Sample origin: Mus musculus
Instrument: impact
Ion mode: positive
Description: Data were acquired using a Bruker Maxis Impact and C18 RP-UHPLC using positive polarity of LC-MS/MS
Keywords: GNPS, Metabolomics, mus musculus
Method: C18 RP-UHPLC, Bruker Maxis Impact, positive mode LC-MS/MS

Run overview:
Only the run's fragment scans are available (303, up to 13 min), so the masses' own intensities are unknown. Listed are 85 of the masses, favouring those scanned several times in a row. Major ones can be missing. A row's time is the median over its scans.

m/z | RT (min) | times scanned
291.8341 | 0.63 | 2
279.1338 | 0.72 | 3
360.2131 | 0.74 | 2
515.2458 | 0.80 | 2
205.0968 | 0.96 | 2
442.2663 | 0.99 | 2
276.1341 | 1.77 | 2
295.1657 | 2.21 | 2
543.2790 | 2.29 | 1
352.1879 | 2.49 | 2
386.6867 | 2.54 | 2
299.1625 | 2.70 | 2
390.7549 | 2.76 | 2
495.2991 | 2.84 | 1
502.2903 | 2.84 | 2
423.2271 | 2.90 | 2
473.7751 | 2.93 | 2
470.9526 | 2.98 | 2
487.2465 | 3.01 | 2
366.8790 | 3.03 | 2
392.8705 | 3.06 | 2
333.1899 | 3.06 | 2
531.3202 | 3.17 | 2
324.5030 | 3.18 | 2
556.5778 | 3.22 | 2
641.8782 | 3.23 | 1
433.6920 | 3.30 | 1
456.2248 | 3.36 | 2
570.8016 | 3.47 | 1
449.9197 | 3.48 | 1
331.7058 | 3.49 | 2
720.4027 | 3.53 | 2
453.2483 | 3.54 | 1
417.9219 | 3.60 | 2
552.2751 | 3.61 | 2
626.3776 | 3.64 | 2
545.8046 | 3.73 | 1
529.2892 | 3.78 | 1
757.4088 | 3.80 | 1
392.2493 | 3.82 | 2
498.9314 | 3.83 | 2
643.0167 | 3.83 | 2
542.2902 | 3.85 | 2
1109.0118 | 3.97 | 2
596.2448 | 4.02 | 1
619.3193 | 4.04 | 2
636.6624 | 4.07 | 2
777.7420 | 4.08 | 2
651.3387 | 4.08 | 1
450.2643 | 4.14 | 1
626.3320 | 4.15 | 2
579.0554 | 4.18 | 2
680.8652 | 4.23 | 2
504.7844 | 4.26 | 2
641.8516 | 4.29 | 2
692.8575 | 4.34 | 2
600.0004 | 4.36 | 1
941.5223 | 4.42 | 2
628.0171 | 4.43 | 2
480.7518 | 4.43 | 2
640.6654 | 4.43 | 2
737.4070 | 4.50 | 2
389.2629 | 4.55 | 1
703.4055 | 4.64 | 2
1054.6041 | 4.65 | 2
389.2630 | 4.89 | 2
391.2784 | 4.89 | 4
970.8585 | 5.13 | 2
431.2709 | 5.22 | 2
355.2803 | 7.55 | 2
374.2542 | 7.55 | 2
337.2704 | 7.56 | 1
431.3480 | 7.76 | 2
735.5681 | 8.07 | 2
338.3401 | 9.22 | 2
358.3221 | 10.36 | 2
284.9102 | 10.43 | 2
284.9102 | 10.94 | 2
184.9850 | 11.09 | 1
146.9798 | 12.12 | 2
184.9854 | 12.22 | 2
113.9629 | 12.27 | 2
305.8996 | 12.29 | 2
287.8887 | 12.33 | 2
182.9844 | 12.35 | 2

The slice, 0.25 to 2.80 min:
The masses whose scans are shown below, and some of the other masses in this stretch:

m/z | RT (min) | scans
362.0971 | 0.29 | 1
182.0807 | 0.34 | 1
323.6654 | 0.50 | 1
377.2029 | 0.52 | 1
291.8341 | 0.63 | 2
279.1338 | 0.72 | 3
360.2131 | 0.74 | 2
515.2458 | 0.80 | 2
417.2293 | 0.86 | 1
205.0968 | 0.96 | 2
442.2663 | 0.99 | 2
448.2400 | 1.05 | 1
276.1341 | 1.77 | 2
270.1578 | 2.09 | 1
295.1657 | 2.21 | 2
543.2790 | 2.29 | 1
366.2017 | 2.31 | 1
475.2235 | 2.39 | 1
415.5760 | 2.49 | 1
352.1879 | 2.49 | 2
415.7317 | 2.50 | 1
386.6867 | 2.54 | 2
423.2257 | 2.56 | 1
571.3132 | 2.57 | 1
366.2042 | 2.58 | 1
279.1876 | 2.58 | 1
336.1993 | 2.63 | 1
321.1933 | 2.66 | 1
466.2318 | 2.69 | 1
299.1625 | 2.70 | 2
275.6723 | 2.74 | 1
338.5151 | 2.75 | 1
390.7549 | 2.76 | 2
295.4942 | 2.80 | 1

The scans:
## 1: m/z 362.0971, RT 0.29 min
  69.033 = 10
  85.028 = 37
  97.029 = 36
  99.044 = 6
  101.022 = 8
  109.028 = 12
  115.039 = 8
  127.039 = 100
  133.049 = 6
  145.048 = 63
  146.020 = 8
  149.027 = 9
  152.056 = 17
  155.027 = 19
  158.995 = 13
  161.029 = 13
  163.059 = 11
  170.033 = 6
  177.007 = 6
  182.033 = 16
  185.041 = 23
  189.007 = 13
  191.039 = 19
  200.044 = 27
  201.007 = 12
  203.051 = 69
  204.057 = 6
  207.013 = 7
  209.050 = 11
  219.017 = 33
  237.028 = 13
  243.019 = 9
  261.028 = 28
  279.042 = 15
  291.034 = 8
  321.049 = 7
Mass differences fit C6H10O5 to 200.044, C6H12O6 to 182.033. Fragments with one fitting formula: 97.029 C5H5O2+, 85.028 C4H5O2+. No formula scored well. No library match.

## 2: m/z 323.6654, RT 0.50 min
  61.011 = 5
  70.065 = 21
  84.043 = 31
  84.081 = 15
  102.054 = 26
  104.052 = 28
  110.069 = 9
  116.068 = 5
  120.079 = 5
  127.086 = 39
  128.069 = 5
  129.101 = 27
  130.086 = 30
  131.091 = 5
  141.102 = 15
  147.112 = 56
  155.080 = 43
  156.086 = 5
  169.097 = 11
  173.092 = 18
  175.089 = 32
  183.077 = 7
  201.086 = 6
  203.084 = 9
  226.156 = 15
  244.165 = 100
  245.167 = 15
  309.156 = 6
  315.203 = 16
Fragments with one fitting formula: 102.054 C4H8NO2+, 84.081 C5H10N+, 70.065 C4H8N+. Possible markers: 70.065 (proline immonium). No formula scored well. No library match.

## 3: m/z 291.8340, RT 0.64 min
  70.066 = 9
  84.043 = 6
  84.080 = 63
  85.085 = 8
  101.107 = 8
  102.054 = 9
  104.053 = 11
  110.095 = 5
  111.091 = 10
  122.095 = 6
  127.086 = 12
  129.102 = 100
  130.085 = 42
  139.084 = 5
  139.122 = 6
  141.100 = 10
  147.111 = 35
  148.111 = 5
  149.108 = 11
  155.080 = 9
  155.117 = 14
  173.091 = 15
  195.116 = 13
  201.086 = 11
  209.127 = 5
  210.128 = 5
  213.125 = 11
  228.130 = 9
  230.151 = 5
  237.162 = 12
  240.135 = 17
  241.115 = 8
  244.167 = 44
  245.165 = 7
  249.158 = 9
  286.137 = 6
Fragments with one fitting formula: 84.080 C5H10N+, 70.066 C4H8N+. Possible markers: 84.080 (lysine or pipecolate immonium). No formula scored well. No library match.

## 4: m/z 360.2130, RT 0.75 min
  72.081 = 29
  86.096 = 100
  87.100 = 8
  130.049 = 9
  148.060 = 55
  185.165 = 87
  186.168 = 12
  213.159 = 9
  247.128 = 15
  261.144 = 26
C16H30N3O6+; most likely C16H29N3O6 as [M+H]+. No structure assigned. Confidence 0.97. Likely class: Polypeptides.
Chance of each structure for C16H29N3O6 [M+H]+: 0.18 Leu-Val-Glu, CC(C)CC(N)C(=O)NC(C(=O)NC(CCC(=O)O)C(=O)O)C(C)C | 0.09 Ile-Val-Glu, CCC(C)C(N)C(=O)NC(C(=O)NC(CCC(=O)O)C(=O)O)C(C)C | 0.04 Val-Leu-Glu, CC(C)CC(NC(=O)C(N)C(C)C)C(=O)NC(CCC(=O)O)C(=O)O | 0.69 not listed

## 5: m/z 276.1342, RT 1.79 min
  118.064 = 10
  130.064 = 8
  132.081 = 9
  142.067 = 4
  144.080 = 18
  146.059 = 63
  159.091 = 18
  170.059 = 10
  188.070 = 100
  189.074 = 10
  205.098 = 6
Likely Alanyl-tryptophan, CC(N)C(=O)NC(Cc1c[nH]c2ccccc12)C(=O)O or a close isomer (C14H17N3O3, [M+H]+). Confidence 0.71.

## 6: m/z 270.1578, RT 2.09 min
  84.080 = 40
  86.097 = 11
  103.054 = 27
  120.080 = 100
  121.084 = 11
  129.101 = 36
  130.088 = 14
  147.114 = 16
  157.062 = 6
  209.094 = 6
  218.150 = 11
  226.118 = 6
Fragments with one fitting formula: 120.080 C8H10N+, 103.054 C8H7+, 86.097 C5H12N+, 84.080 C5H10N+. Possible markers: 120.080 (phenylalanine immonium), 84.080 (lysine or pipecolate immonium). No formula scored well. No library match.

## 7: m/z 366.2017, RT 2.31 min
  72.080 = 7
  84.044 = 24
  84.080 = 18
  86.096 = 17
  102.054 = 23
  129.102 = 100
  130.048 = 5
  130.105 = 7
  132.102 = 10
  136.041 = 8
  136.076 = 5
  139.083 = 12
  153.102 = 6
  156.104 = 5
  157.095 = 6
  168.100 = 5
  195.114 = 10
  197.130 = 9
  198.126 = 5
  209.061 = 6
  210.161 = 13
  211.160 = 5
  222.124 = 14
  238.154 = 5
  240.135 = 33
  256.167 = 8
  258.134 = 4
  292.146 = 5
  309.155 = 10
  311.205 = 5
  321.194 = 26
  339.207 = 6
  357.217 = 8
C18H28N3O5+; most likely C18H27N3O5 as [M+H]+. No structure assigned. This scan alone may not settle the call. Confidence 0.76.

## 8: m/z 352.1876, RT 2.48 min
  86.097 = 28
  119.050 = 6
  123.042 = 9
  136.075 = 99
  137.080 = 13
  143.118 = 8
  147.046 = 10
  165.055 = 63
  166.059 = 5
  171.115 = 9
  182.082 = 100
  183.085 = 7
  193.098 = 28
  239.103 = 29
Tentatively Leu-Gly-Tyr, CC(C)CC(N)C(=O)NCC(=O)NC(Cc1ccc(O)cc1)C(=O)O or a related isomer (C17H25N3O5, [M+H]+). Confidence 0.51.

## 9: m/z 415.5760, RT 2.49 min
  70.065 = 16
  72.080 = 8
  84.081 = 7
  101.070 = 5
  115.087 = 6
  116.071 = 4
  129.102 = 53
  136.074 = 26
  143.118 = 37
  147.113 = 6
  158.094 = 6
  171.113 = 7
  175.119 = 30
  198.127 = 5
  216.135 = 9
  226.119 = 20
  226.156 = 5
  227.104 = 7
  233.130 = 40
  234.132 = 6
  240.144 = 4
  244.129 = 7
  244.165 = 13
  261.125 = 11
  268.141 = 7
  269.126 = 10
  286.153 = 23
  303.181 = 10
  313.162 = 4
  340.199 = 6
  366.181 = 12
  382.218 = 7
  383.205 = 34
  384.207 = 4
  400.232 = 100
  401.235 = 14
Fragments with one fitting formula: 143.118 C7H15N2O+, 129.102 C6H13N2O+, 84.081 C5H10N+, 72.080 C4H10N+, 70.065 C4H8N+. Possible markers: 70.065 (proline immonium). No formula scored well. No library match.

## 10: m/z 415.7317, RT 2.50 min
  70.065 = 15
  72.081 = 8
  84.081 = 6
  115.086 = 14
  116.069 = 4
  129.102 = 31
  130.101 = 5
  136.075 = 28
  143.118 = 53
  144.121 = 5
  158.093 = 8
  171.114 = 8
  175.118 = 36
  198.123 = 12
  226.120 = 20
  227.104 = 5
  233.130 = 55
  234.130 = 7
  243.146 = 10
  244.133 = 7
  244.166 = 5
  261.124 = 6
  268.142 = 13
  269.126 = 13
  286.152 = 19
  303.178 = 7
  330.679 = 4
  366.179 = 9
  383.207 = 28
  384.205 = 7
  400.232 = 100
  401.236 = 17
Fragments with one fitting formula: 143.118 C7H15N2O+, 115.086 C5H11N2O+, 84.081 C5H10N+, 72.081 C4H10N+, 70.065 C4H8N+. Possible markers: 70.065 (proline immonium). No formula scored well. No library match.

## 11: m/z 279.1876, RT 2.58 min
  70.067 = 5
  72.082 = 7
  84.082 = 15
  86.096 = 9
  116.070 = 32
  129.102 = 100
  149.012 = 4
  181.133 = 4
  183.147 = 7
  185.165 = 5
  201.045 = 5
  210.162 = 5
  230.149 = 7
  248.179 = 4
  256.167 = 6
Fragments with one fitting formula: 86.096 C5H12N+. No formula scored well. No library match.

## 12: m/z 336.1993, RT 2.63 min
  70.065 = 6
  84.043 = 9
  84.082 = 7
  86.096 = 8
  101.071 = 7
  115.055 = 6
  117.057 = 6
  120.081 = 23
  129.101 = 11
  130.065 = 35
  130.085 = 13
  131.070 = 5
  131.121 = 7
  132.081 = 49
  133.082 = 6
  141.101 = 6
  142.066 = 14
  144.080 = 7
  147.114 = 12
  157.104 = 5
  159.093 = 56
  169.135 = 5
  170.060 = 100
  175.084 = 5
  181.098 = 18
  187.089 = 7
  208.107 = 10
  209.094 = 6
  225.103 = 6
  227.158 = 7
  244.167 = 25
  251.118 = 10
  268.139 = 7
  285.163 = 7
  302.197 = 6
Fragments with one fitting formula: 144.080 C10H10N+, 132.081 C9H10N+, 130.065 C9H8N+, 120.081 C8H10N+, 86.096 C5H12N+. Possible markers: 130.065 (indole methylene), 120.081 (phenylalanine immonium). No formula scored well. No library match.

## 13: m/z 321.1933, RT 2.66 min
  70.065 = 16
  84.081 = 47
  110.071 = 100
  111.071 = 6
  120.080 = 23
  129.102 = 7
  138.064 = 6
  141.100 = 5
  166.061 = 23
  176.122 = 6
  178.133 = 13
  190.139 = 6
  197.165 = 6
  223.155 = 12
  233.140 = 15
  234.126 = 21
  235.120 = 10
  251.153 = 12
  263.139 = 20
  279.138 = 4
Fragments with one fitting formula: 129.102 C6H13N2O+, 120.080 C8H10N+, 84.081 C5H10N+, 70.065 C4H8N+. Possible markers: 120.080 (phenylalanine immonium), 84.081 (lysine or pipecolate immonium), 70.065 (proline immonium). No formula scored well. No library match.

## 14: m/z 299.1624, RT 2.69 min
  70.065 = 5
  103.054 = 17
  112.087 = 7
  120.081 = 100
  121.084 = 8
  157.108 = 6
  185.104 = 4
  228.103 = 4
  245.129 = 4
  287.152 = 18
Fragments with one fitting formula: 120.081 C8H10N+, 103.054 C8H7+. Possible markers: 120.081 (phenylalanine immonium). No formula scored well. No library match.

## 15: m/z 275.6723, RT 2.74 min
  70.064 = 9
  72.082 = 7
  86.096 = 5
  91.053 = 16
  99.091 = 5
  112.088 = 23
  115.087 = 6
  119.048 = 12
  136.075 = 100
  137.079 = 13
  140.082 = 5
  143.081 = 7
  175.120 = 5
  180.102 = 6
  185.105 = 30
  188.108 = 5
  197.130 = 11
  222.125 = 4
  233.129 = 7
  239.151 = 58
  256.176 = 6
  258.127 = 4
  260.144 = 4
Fragments with one fitting formula: 70.064 C4H8N+. No formula scored well. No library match.

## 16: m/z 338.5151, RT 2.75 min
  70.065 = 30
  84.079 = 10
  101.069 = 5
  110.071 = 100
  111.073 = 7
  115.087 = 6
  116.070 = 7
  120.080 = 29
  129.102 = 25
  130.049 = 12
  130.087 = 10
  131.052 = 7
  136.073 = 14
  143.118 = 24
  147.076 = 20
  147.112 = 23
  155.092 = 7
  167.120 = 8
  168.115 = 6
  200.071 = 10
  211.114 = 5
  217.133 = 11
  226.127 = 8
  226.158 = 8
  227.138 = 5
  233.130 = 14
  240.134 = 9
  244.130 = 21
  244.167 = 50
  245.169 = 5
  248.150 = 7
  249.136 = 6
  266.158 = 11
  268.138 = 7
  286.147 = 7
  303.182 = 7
Fragments with one fitting formula: 130.049 C5H8NO3+, 129.102 C6H13N2O+, 120.080 C8H10N+, 116.070 C5H10NO2+, 70.065 C4H8N+. Possible markers: 120.080 (phenylalanine immonium), 70.065 (proline immonium). No formula scored well. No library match.

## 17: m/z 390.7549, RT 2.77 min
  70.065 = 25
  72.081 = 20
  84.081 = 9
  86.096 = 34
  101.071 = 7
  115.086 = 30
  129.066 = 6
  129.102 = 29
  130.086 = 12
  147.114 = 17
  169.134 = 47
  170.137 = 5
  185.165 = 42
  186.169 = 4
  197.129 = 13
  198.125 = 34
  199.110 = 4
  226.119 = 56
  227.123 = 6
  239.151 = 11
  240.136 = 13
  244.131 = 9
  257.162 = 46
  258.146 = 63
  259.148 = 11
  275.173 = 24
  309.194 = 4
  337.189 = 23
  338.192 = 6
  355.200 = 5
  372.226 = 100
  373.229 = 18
Fragments with one fitting formula: 115.086 C5H11N2O+, 86.096 C5H12N+, 84.081 C5H10N+, 72.081 C4H10N+, 70.065 C4H8N+. Possible markers: 86.096 (leucine or isoleucine immonium), 70.065 (proline immonium). No formula scored well. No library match.

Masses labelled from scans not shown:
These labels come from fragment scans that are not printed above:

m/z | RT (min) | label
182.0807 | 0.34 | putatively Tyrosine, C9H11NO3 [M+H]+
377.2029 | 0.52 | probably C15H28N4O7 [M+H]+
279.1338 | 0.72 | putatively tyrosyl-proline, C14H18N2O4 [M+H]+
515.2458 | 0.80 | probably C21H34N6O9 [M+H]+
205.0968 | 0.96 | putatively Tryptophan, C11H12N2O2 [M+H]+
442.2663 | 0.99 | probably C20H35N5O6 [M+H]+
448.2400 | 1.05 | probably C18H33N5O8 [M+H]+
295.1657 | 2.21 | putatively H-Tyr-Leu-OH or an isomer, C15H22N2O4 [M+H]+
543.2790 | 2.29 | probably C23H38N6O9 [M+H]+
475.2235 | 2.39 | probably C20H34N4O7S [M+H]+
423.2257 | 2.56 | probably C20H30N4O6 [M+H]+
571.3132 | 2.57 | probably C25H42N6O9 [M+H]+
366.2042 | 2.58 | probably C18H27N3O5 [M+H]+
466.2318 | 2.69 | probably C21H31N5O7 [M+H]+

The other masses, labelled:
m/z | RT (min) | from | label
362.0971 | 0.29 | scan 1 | no label
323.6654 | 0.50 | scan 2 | no label
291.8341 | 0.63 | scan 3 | no label
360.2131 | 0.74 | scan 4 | probably C16H29N3O6 [M+H]+
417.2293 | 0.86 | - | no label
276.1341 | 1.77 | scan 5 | likely Alanyl-tryptophan or an isomer, C14H17N3O3 [M+H]+
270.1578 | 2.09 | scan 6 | no label
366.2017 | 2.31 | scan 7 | probably C18H27N3O5 [M+H]+
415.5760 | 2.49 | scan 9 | no label
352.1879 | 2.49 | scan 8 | tentatively Leu-Gly-Tyr or an isomer, C17H25N3O5 [M+H]+
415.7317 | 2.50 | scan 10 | no label
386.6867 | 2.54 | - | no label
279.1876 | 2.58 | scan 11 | no label
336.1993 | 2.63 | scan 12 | no label
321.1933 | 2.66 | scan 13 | no label
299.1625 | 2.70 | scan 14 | no label
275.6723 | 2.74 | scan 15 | no label
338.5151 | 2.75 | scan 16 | no label
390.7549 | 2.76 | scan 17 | no label
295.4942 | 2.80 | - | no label